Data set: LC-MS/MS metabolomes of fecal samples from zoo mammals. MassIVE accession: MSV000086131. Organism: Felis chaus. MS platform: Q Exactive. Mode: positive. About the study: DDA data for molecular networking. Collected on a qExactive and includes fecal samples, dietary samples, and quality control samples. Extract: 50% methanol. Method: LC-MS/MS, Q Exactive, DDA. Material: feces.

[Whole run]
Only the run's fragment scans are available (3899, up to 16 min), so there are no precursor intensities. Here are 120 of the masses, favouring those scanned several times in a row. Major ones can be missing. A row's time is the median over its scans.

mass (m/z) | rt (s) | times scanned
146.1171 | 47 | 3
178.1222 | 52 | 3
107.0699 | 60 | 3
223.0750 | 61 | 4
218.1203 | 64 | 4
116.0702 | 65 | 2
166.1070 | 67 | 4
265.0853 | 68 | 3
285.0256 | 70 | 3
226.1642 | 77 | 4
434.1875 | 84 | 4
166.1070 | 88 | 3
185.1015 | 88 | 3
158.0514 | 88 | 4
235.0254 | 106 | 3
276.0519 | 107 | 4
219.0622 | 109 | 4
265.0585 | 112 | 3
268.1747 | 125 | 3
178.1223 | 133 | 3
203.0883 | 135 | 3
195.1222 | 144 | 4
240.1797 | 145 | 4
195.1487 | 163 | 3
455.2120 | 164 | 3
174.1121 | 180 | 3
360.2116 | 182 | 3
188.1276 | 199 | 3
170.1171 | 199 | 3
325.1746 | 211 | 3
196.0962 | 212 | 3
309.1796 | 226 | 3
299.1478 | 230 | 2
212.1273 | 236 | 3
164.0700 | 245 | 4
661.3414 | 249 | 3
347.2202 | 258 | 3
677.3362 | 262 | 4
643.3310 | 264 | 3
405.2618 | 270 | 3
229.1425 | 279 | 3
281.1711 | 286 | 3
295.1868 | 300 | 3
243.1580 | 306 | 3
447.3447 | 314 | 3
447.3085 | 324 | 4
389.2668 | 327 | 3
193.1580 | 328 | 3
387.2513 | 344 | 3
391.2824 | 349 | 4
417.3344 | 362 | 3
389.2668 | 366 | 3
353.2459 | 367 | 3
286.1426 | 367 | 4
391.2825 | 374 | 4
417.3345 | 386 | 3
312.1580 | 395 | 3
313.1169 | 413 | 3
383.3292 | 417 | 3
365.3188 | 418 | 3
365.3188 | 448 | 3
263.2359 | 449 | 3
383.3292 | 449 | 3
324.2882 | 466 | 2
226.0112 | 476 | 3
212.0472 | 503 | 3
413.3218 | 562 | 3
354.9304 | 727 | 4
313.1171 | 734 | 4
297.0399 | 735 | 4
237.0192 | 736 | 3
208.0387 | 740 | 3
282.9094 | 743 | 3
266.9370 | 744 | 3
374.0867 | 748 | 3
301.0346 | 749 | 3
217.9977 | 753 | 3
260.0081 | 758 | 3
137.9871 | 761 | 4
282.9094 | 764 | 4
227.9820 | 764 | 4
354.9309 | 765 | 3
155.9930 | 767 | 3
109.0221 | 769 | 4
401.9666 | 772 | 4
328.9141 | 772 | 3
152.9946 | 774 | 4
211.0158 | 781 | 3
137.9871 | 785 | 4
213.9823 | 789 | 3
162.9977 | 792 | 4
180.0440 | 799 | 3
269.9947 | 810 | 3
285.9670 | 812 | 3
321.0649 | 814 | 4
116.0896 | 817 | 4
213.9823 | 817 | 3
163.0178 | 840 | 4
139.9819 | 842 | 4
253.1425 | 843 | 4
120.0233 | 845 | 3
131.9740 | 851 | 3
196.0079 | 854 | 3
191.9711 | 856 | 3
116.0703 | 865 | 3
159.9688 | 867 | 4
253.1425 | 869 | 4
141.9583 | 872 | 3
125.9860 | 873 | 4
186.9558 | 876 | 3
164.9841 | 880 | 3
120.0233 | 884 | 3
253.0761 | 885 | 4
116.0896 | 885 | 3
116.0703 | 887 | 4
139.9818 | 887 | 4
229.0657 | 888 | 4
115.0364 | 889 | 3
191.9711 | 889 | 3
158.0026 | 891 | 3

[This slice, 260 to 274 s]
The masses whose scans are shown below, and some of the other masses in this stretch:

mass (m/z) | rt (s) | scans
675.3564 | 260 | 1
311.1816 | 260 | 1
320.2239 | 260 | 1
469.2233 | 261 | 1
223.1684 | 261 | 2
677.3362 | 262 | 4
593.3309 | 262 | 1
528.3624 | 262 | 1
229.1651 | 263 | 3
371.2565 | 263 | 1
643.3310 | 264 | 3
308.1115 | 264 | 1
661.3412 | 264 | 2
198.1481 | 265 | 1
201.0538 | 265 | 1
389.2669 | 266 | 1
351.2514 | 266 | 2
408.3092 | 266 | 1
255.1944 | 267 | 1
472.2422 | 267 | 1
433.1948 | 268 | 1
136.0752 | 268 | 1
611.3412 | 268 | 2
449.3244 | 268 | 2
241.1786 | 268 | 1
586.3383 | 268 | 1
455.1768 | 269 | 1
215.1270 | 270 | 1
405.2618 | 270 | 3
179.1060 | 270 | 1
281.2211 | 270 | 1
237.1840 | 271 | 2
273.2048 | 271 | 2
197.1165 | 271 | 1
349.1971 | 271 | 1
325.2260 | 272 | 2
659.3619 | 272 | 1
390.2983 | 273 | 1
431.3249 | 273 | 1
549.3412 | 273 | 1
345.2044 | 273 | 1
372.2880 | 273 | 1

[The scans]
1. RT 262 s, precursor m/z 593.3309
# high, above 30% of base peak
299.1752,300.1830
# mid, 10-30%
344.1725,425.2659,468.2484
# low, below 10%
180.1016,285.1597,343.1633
Likely formula C33H44N4O6 ([M+H]+, ion C33H45N4O6+). This scan alone may not settle the call. Estimated probability 0.90.
Peak assignments:
m/z 180.1016 C10H14NO2+
m/z 299.1752 C18H23N2O2+
m/z 300.1830 C18H24N2O2+•
m/z 344.1725 C19H24N2O4+•
m/z 425.2659 C22H37N2O6+
m/z 468.2484 C26H34N3O5+
Candidates for C33H44N4O6 [M+H]+, with the chance of each:
Urobilinogen, CCC1=C(C)C(Cc2[nH]c(Cc3[nH]c(CC4NC(=O)C(C)=C4CC)c(C)c3CCC(=O)O)c(CCC(=O)O)c2C)NC1=O (0.44)
CCC=C(C)C(Cc1[nH]c(C=C2N=C(CC3NC(=O)C(C)=C3CC)C(C)=C2CCC(=O)O)c(CCC(=O)O)c1C)NC=O (0.03)
something else (0.53)

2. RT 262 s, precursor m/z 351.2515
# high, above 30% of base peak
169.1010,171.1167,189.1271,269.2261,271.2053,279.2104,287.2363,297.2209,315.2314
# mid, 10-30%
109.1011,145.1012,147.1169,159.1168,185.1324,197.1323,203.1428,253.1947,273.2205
Level 3: related to the [M+H-H2O]+ ion of 5beta-Bufol, CC(CCCC(C)(O)CO)C1CCC2C3C(O)CC4CC(O)CCC4(C)C3CC(O)C12C, with -C6H12 (-84.0939 Da). 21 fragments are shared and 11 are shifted. Ion formula C21H35O4+. The link is tentative.
Peak assignments:
m/z 109.1011 C8H13+
m/z 145.1012 C11H13+
m/z 147.1169 C11H15+
m/z 159.1168 C12H15+
m/z 169.1010 C13H13+
m/z 171.1167 C13H15+
m/z 185.1324 C14H17+
m/z 189.1271 C13H17O+
m/z 203.1428 C14H19O+
m/z 253.1947 C19H25+
m/z 269.2261 C20H29+
m/z 271.2053 C19H27O+
m/z 273.2205 C19H29O+ (loss of C2H6O3)
m/z 279.2104 C21H27+
m/z 287.2363 C20H31O+ (loss of CH2O2 + H2O)
m/z 297.2209 C21H29O+ (loss of 3 H2O)
m/z 315.2314 C21H31O2+ (loss of 2 H2O)

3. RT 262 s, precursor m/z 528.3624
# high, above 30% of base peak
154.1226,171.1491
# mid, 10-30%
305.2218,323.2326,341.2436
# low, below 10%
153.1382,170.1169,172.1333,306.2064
Fragments with one fitting formula: 171.1491 C9H19N2O+, 154.1226 C9H16NO+, 153.1382 C9H17N2+. Tentative formulas, best first: C27H50N3O7+ 0.35.

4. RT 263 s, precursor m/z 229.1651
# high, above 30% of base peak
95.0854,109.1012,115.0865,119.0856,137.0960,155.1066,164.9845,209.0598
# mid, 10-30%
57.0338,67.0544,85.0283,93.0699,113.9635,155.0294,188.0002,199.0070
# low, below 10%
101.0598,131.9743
Ion formula C10H21N4O2+; adduct and structure open. This scan alone may not settle the call. Estimated probability 0.96.
Peak assignments:
m/z 57.0338 C3H5O+
m/z 67.0544 C5H7+
m/z 85.0283 C4H5O2+
m/z 93.0699 C7H9+
m/z 95.0854 C7H11+
m/z 101.0598 C5H9O2+
m/z 109.1012 C8H13+
m/z 115.0865 C5H11N2O+
Candidates for C5H10N2O [2M+H]+, with the chance of each:
N-Nitrosopiperidine (NPIP), O=NN1CCCCC1 (0.15)
1,3-Dimethyl-2-imidazolidinone, CN1CCN(C)C1=O (0.06)
something else (0.79)

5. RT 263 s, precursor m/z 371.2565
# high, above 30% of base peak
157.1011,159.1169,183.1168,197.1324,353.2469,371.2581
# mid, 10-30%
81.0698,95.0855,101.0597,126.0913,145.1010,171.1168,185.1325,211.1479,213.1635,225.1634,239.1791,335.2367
Likely formula C24H38O5 ([M+H-2H2O]+, ion C24H35O3+). Estimated probability 0.76. Likely class: Steroids and steroid derivatives.
Peak assignments:
m/z 81.0698 C6H9+
m/z 95.0855 C7H11+
m/z 101.0597 C5H9O2+
m/z 145.1010 C11H13+
m/z 157.1011 C12H13+
m/z 159.1169 C12H15+
m/z 171.1168 C13H15+
m/z 183.1168 C14H15+
m/z 185.1325 C14H17+
m/z 197.1324 C15H17+
m/z 211.1479 C16H19+
m/z 213.1635 C16H21+
m/z 225.1634 C17H21+
m/z 239.1791 C18H23+
m/z 335.2367 C24H31O+ (loss of 2 H2O)
m/z 353.2469 C24H33O2+ (loss of H2O)
m/z 371.2581 C24H35O3+ precursor
Candidates for C24H38O5 [M+H-2H2O]+, with the chance of each:
CC(CCC(=O)O)C1CCC2C3C(=CC(O)C12C)C1(C)CCC(O)CC1CC3O (0.12)
CC(CCC(=O)O)C1CCC2C3C(=O)C(O)C4CC(O)CCC4(C)C3CCC12C (0.10)
CC(CCC(=O)O)C1CCC2C3C(O)C=C4CC(O)CCC4(C)C3C(O)CC12C (0.03)
something else (0.75)

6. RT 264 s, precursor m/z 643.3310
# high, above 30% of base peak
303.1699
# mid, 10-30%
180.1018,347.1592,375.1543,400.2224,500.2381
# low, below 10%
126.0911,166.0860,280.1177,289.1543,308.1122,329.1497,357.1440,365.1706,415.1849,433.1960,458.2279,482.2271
Likely formula C33H46N4O9 ([M+H]+, ion C33H47N4O9+). Estimated probability 0.80.
Peak assignments:
m/z 126.0911 C7H12NO+
m/z 166.0860 C9H12NO2+
m/z 180.1018 C10H14NO2+
m/z 289.1543 C16H21N2O3+
m/z 303.1699 C17H23N2O3+
m/z 308.1122 C15H18NO6+
m/z 347.1592 C18H23N2O5+
m/z 357.1440 C19H21N2O5+
m/z 365.1706 C18H25N2O6+
m/z 375.1543 C19H23N2O6+
m/z 400.2224 C22H30N3O4+
m/z 433.1960 C22H29N2O7+
m/z 482.2271 C26H32N3O6+
m/z 500.2381 C26H34N3O7+

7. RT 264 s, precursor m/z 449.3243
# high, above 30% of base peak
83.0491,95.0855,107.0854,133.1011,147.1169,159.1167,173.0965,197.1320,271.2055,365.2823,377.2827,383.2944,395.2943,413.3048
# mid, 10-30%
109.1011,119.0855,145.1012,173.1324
Ion formula C27H45O5+; adduct and structure open. Estimated probability 1.00.
Peak assignments:
m/z 83.0491 C5H7O+
m/z 95.0855 C7H11+
m/z 107.0854 C8H11+
m/z 109.1011 C8H13+
m/z 119.0855 C9H11+
m/z 133.1011 C10H13+
m/z 145.1012 C11H13+
m/z 147.1169 C11H15+
m/z 159.1167 C12H15+
m/z 173.0965 C12H13O+
m/z 173.1324 C13H17+
m/z 197.1320 C15H17+
m/z 271.2055 C19H27O+
m/z 365.2823 C26H37O+
m/z 377.2827 C27H37O+
m/z 383.2944 C26H39O2+
m/z 395.2943 C27H39O2+ (loss of 3 H2O)
m/z 413.3048 C27H41O3+ (loss of 2 H2O)

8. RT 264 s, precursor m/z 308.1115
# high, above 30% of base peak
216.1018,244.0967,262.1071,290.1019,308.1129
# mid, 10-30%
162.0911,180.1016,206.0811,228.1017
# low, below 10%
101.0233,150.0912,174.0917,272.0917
Ion formula C15H18NO6+; adduct and structure open. Estimated probability 0.98.
Peak assignments:
m/z 101.0233 C4H5O3+
m/z 150.0912 C9H12NO+
m/z 162.0911 C10H12NO+
m/z 174.0917 C11H12NO+
m/z 180.1016 C10H14NO2+
m/z 206.0811 C11H12NO3+
m/z 216.1018 C13H14NO2+ (loss of C2H4O4)
m/z 228.1017 C14H14NO2+ (loss of CH4O4)
m/z 244.0967 C14H14NO3+ (loss of CH2O2 + H2O)
m/z 262.1071 C14H16NO4+ (loss of CH2O2)
m/z 272.0917 C15H14NO4+ (loss of 2 H2O)
m/z 290.1019 C15H16NO5+ (loss of H2O)
m/z 308.1129 C15H18NO6+ precursor

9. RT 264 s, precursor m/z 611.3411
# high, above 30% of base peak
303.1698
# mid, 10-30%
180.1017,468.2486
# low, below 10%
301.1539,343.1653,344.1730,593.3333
Likely formula C33H46N4O7 ([M+H]+, ion C33H47N4O7+). Estimated probability 0.86.
Peak assignments:
m/z 180.1017 C10H14NO2+
m/z 301.1539 C17H21N2O3+
m/z 303.1698 C17H23N2O3+
m/z 343.1653 C19H23N2O4+
m/z 468.2486 C26H34N3O5+

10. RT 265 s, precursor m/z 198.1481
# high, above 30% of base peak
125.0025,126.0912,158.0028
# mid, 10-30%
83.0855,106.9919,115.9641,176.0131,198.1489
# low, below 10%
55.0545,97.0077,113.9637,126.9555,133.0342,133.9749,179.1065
Best ion formula, uncertain: C11H20NO2+. This ion alone may not settle the call.

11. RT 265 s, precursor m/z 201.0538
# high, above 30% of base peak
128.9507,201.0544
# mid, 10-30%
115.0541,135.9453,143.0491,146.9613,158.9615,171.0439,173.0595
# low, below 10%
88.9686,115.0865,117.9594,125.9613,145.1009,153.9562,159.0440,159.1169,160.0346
Best ion formula, uncertain: C12H9O3+.

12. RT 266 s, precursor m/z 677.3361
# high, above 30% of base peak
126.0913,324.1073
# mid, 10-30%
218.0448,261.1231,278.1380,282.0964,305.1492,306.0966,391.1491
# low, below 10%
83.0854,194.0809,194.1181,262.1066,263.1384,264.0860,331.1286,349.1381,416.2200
Fragments with one fitting formula: 126.0913 C7H12NO+, 83.0854 C6H11+. Tentative formulas, best first: C33H49N4O11+ 0.10.

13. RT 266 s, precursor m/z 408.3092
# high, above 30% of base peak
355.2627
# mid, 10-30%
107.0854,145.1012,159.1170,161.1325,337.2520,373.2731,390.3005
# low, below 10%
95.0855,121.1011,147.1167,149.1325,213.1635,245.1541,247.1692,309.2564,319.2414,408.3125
Tentatively 7alpha-hydroxy-3-oxo-5beta-cholan-24-oate, CC(CCC(=O)O)C1CCC2C3C(O)CC4CC(=O)CCC4(C)C3CCC12C or a related isomer (C24H38O4, [M+NH4]+). Estimated probability 0.66.
Peak assignments:
m/z 95.0855 C7H11+
m/z 107.0854 C8H11+
m/z 121.1011 C9H13+
m/z 145.1012 C11H13+
m/z 147.1167 C11H15+
m/z 149.1325 C11H17+
m/z 159.1170 C12H15+
m/z 161.1325 C12H17+
m/z 213.1635 C16H21+
m/z 247.1692 C16H23O2+
m/z 309.2564 C23H33+
m/z 319.2414 C24H31+
m/z 337.2520 C24H33O+
m/z 355.2627 C24H35O2+ (loss of 2 H2O + NH3)
m/z 373.2731 C24H37O3+ (loss of H2O + NH3)
m/z 390.3005 C24H40NO3+ (loss of H2O)
m/z 408.3125 C24H42NO4+ precursor

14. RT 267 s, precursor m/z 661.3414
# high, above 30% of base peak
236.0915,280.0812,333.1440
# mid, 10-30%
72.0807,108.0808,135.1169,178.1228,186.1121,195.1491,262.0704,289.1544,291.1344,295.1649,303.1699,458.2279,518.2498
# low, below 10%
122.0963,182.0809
Best ion formula, uncertain: C33H49N4O10+. This ion alone may not settle the call. Estimated probability 0.76.
Peak assignments:
m/z 72.0807 C4H10N+
m/z 108.0808 C7H10N+
m/z 122.0963 C8H12N+
m/z 135.1169 C10H15+
m/z 178.1228 C11H16NO+
m/z 182.0809 C9H12NO3+
m/z 186.1121 C9H16NO3+
m/z 195.1491 C11H19N2O+
m/z 236.0915 C12H14NO4+
m/z 262.0704 C13H12NO5+
m/z 280.0812 C13H14NO6+
m/z 289.1544 C16H21N2O3+
m/z 291.1344 C15H19N2O4+
m/z 295.1649 C15H23N2O4+
m/z 303.1699 C17H23N2O3+
m/z 333.1440 C17H21N2O5+
m/z 458.2279 C24H32N3O6+
m/z 518.2498 C26H36N3O8+

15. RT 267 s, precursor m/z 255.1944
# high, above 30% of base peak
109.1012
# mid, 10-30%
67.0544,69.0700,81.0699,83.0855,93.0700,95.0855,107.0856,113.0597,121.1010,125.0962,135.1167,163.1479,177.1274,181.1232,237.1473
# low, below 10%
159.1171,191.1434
Likely formula C15H26O3 ([M+H]+, ion C15H27O3+). Estimated probability 0.85.
Peak assignments:
m/z 67.0544 C5H7+
m/z 69.0700 C5H9+
m/z 81.0699 C6H9+
m/z 83.0855 C6H11+
m/z 93.0700 C7H9+
m/z 95.0855 C7H11+
m/z 107.0856 C8H11+
m/z 109.1012 C8H13+
m/z 113.0597 C6H9O2+
m/z 121.1010 C9H13+
m/z 125.0962 C8H13O+
m/z 135.1167 C10H15+
m/z 159.1171 C12H15+
m/z 163.1479 C12H19+ (loss of C3H8O3)
m/z 177.1274 C12H17O+
m/z 181.1232 C11H17O2+ (loss of C4H10O)
m/z 191.1434 C13H19O+

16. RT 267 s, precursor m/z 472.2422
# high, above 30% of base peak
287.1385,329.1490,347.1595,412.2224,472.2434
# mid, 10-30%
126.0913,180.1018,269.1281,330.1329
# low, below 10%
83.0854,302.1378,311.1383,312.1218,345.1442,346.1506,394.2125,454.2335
Likely formula C25H33N3O6 ([M+H]+, ion C25H34N3O6+). Estimated probability 0.90. Likely class: Tetrapyrroles and derivatives.
Peak assignments:
m/z 83.0854 C6H11+
m/z 126.0913 C7H12NO+
m/z 180.1018 C10H14NO2+
m/z 269.1281 C16H17N2O2+
m/z 287.1385 C16H19N2O3+
m/z 329.1490 C18H21N2O4+
m/z 330.1329 C18H20NO5+
m/z 345.1442 C18H21N2O5+
m/z 347.1595 C18H23N2O5+
m/z 394.2125 C23H28N3O3+ (loss of C2H6O3)
m/z 412.2224 C23H30N3O4+ (loss of C2H4O2)
m/z 472.2434 C25H34N3O6+ precursor

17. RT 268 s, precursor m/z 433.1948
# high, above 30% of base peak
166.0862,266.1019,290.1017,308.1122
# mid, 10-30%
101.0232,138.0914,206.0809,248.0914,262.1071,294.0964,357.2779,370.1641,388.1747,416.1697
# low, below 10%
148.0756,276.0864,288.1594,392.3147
Ion formula C22H29N2O7+; adduct and structure open. Estimated probability 0.98.
Peak assignments:
m/z 101.0232 C4H5O3+
m/z 138.0914 C8H12NO+
m/z 148.0756 C9H10NO+
m/z 166.0862 C9H12NO2+
m/z 206.0809 C11H12NO3+
m/z 248.0914 C13H14NO4+
m/z 262.1071 C14H16NO4+
m/z 266.1019 C13H16NO5+
m/z 276.0864 C14H14NO5+
m/z 288.1594 C17H22NO3+
m/z 290.1017 C15H16NO5+
m/z 294.0964 C14H16NO6+
m/z 308.1122 C15H18NO6+
m/z 370.1641 C21H24NO5+ (loss of CH5NO2)
m/z 388.1747 C21H26NO6+ (loss of CH3NO)
m/z 416.1697 C22H26NO7+ (loss of NH3)

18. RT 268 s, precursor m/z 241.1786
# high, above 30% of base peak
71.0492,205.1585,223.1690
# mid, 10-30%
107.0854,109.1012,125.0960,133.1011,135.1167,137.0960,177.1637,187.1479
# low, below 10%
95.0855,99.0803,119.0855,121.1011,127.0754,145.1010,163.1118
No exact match. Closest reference: FA 18:2;O ([M+H]+ 297.2424), shifted by -56.0626 (-C4H8). (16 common, 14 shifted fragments) Ion C14H25O3+, neutral C14H24O3. Treat the relationship as a lead only.
Peak assignments:
m/z 71.0492 C4H7O+
m/z 95.0855 C7H11+
m/z 99.0803 C6H11O+
m/z 107.0854 C8H11+
m/z 109.1012 C8H13+
m/z 119.0855 C9H11+
m/z 121.1011 C9H13+
m/z 125.0960 C8H13O+
m/z 135.1167 C10H15+
m/z 145.1010 C11H13+
m/z 163.1118 C11H15O+
m/z 177.1637 C13H21+ (loss of CH2O2 + H2O)
m/z 187.1479 C14H19+ (loss of 3 H2O)
m/z 205.1585 C14H21O+ (loss of 2 H2O)
m/z 223.1690 C14H23O2+ (loss of H2O)

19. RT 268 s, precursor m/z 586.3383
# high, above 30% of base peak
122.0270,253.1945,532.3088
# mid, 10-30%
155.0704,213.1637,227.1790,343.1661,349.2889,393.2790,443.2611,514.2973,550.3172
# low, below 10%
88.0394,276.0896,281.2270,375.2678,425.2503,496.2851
Likely formula C30H51NO8S ([M+H]+, ion C30H52NO8S+). Estimated probability 0.95. Likely class: Steroids and steroid derivatives.
Peak assignments:
m/z 88.0394 C3H6NO2+
m/z 122.0270 C3H8NO2S+
m/z 155.0704 C8H11O3+
m/z 213.1637 C16H21+
m/z 227.1790 C17H23+
m/z 253.1945 C19H25+
m/z 276.0896 C11H18NO5S+
m/z 281.2270 C21H29+
m/z 375.2678 C27H35O+
m/z 393.2790 C27H37O2+
m/z 425.2503 C27H37O2S+
m/z 443.2611 C27H39O3S+
m/z 514.2973 C30H44NO4S+
m/z 532.3088 C30H46NO5S+ (loss of 3 H2O)

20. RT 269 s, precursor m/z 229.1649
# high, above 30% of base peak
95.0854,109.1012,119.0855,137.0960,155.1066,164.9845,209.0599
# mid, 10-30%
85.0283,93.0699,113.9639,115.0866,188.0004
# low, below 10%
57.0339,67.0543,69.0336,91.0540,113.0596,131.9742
Ion formula C10H21N4O2+; adduct and structure open. This scan alone may not settle the call. Estimated probability 0.97.
Peak assignments:
m/z 57.0339 C3H5O+
m/z 67.0543 C5H7+
m/z 69.0336 C4H5O+
m/z 85.0283 C4H5O2+
m/z 91.0540 C7H7+
m/z 93.0699 C7H9+
m/z 95.0854 C7H11+
m/z 109.1012 C8H13+
m/z 113.0596 C6H9O2+
m/z 115.0866 C5H11N2O+
Candidates for C5H10N2O [2M+H]+, with the chance of each:
N-Nitrosopiperidine (NPIP), O=NN1CCCCC1 (0.15)
1,3-Dimethyl-2-imidazolidinone, CN1CCN(C)C1=O (0.06)
something else (0.79)

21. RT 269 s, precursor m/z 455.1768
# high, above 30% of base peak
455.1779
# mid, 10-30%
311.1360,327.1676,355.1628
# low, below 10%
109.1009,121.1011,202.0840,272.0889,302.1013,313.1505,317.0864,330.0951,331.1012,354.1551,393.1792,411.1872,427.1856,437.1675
Likely formula C22H28N2O7 ([M+Na]+, ion C22H28N2NaO7+). Estimated probability 0.76.
Peak assignments:
m/z 109.1009 C8H13+
m/z 121.1011 C9H13+
m/z 202.0840 C10H13NNaO2+
m/z 272.0889 C13H15NNaO4+
m/z 302.1013 C16H16NO5+
m/z 311.1360 C16H20N2NaO3+
m/z 317.0864 C14H16NNaO6+•
m/z 327.1676 C17H24N2NaO3+
m/z 330.0951 C15H17NNaO6+
m/z 354.1551 C17H24NO7+
m/z 355.1628 C18H24N2NaO4+
m/z 393.1792 C21H26N2NaO4+ (loss of CH2O3)
m/z 437.1675 C22H26N2NaO6+ (loss of H2O)
m/z 455.1779 C22H28N2NaO7+ precursor

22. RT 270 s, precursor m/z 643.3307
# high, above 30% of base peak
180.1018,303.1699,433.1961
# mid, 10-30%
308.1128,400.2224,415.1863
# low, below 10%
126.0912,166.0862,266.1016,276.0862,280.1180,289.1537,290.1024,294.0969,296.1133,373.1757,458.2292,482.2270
Likely formula C33H46N4O9 ([M+H]+, ion C33H47N4O9+). Estimated probability 0.77.
Peak assignments:
m/z 126.0912 C7H12NO+
m/z 166.0862 C9H12NO2+
m/z 180.1018 C10H14NO2+
m/z 266.1016 C13H16NO5+
m/z 276.0862 C14H14NO5+
m/z 280.1180 C14H18NO5+
m/z 289.1537 C16H21N2O3+
m/z 290.1024 C15H16NO5+
m/z 294.0969 C14H16NO6+
m/z 296.1133 C14H18NO6+
m/z 303.1699 C17H23N2O3+
m/z 308.1128 C15H18NO6+
m/z 373.1757 C20H25N2O5+
m/z 400.2224 C22H30N3O4+
m/z 415.1863 C22H27N2O6+
m/z 433.1961 C22H29N2O7+
m/z 458.2292 C24H32N3O6+
m/z 482.2270 C26H32N3O6+

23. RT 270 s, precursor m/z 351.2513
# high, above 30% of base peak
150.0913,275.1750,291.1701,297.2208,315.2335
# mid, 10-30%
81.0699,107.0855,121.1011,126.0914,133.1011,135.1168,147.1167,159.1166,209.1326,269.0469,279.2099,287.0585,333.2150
Likely formula C21H34O4 ([M+H]+, ion C21H35O4+). Some main peaks are unassigned, so the spectrum may be mixed.

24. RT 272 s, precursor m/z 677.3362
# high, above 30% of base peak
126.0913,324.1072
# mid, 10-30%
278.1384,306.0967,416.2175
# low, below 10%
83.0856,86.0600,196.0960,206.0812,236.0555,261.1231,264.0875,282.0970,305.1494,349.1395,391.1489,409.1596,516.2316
Fragments with one fitting formula: 126.0913 C7H12NO+, 86.0600 C4H8NO+, 83.0856 C6H11+. Tentative formulas, best first: C33H49N4O11+ 0.16.

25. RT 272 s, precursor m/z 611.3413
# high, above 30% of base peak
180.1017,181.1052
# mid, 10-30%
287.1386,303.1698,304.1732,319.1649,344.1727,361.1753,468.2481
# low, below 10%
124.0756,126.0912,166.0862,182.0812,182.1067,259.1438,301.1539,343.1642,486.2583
Likely formula C33H46N4O7 ([M+H]+, ion C33H47N4O7+). Estimated probability 0.80. Likely class: Tetrapyrroles and derivatives.
Peak assignments:
m/z 124.0756 C7H10NO+
m/z 166.0862 C9H12NO2+
m/z 180.1017 C10H14NO2+
m/z 182.0812 C9H12NO3+
m/z 287.1386 C16H19N2O3+
m/z 301.1539 C17H21N2O3+
m/z 303.1698 C17H23N2O3+
m/z 319.1649 C17H23N2O4+
m/z 343.1642 C19H23N2O4+
m/z 344.1727 C19H24N2O4+•
m/z 361.1753 C19H25N2O5+
m/z 468.2481 C26H34N3O5+
m/z 486.2583 C26H36N3O6+

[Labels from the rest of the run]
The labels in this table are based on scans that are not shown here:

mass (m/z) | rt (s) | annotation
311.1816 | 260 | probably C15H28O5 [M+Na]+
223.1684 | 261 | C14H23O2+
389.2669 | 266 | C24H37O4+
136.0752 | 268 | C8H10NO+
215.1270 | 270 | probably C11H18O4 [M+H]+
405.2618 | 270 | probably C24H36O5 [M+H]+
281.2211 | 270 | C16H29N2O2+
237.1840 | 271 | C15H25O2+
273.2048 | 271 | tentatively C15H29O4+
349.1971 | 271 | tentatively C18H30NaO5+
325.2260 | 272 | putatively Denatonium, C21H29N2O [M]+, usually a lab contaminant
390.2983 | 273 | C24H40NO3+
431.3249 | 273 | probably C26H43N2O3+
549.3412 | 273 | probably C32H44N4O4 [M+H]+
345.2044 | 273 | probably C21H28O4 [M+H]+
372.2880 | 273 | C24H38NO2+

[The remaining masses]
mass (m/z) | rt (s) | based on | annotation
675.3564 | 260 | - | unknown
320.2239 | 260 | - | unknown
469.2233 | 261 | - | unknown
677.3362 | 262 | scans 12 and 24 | unknown
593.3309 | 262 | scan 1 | probably C33H44N4O6 [M+H]+
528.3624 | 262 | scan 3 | unknown
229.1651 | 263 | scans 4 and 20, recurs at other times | probably C10H21N4O2+ (perhaps background, or a peak's tail)
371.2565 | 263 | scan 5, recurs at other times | probably C24H38O5 [M+H-2H2O]+ (perhaps background, or a peak's tail)
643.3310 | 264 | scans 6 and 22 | probably C33H46N4O9 [M+H]+
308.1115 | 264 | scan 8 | C15H18NO6+
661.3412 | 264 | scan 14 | tentatively C33H49N4O10+
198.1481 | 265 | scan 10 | tentatively C11H20NO2+
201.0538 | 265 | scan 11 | tentatively C12H9O3+
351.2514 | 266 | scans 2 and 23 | probably C21H34O4 [M+H]+ (the spectrum may be mixed)
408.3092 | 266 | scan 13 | tentatively 7alpha-hydroxy-3-oxo-5beta-cholan-24-oate or an isomer, C24H38O4 [M+NH4]+
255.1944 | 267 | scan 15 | probably C15H26O3 [M+H]+
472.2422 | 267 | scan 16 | probably C25H33N3O6 [M+H]+
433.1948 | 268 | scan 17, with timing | probably [M+H]+ of the molecule that gives 455.1768 (C22H28N2O7)
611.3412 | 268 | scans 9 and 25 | probably C33H46N4O7 [M+H]+
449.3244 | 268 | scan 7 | C27H45O5+
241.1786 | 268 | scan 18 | probably C14H24O3 [M+H]+
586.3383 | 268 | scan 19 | probably C30H51NO8S [M+H]+
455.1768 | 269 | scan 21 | probably C22H28N2O7 [M+Na]+
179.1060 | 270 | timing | probably [M+H-2H2O]+ of the molecule that gives 215.1270 (C11H18O4)
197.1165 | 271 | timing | probably [M+H-H2O]+ of the molecule that gives 215.1270 (C11H18O4)
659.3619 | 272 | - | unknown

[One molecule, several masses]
- At 269 s, 2 masses probably come from one molecule, C22H28N2O7: 455.1768 [M+Na]+ and 433.1948 [M+H]+.
- At 270 s, 3 masses probably come from one molecule, C11H18O4: 215.1270 [M+H]+, 197.1165 [M+H-H2O]+ and 179.1060 [M+H-2H2O]+.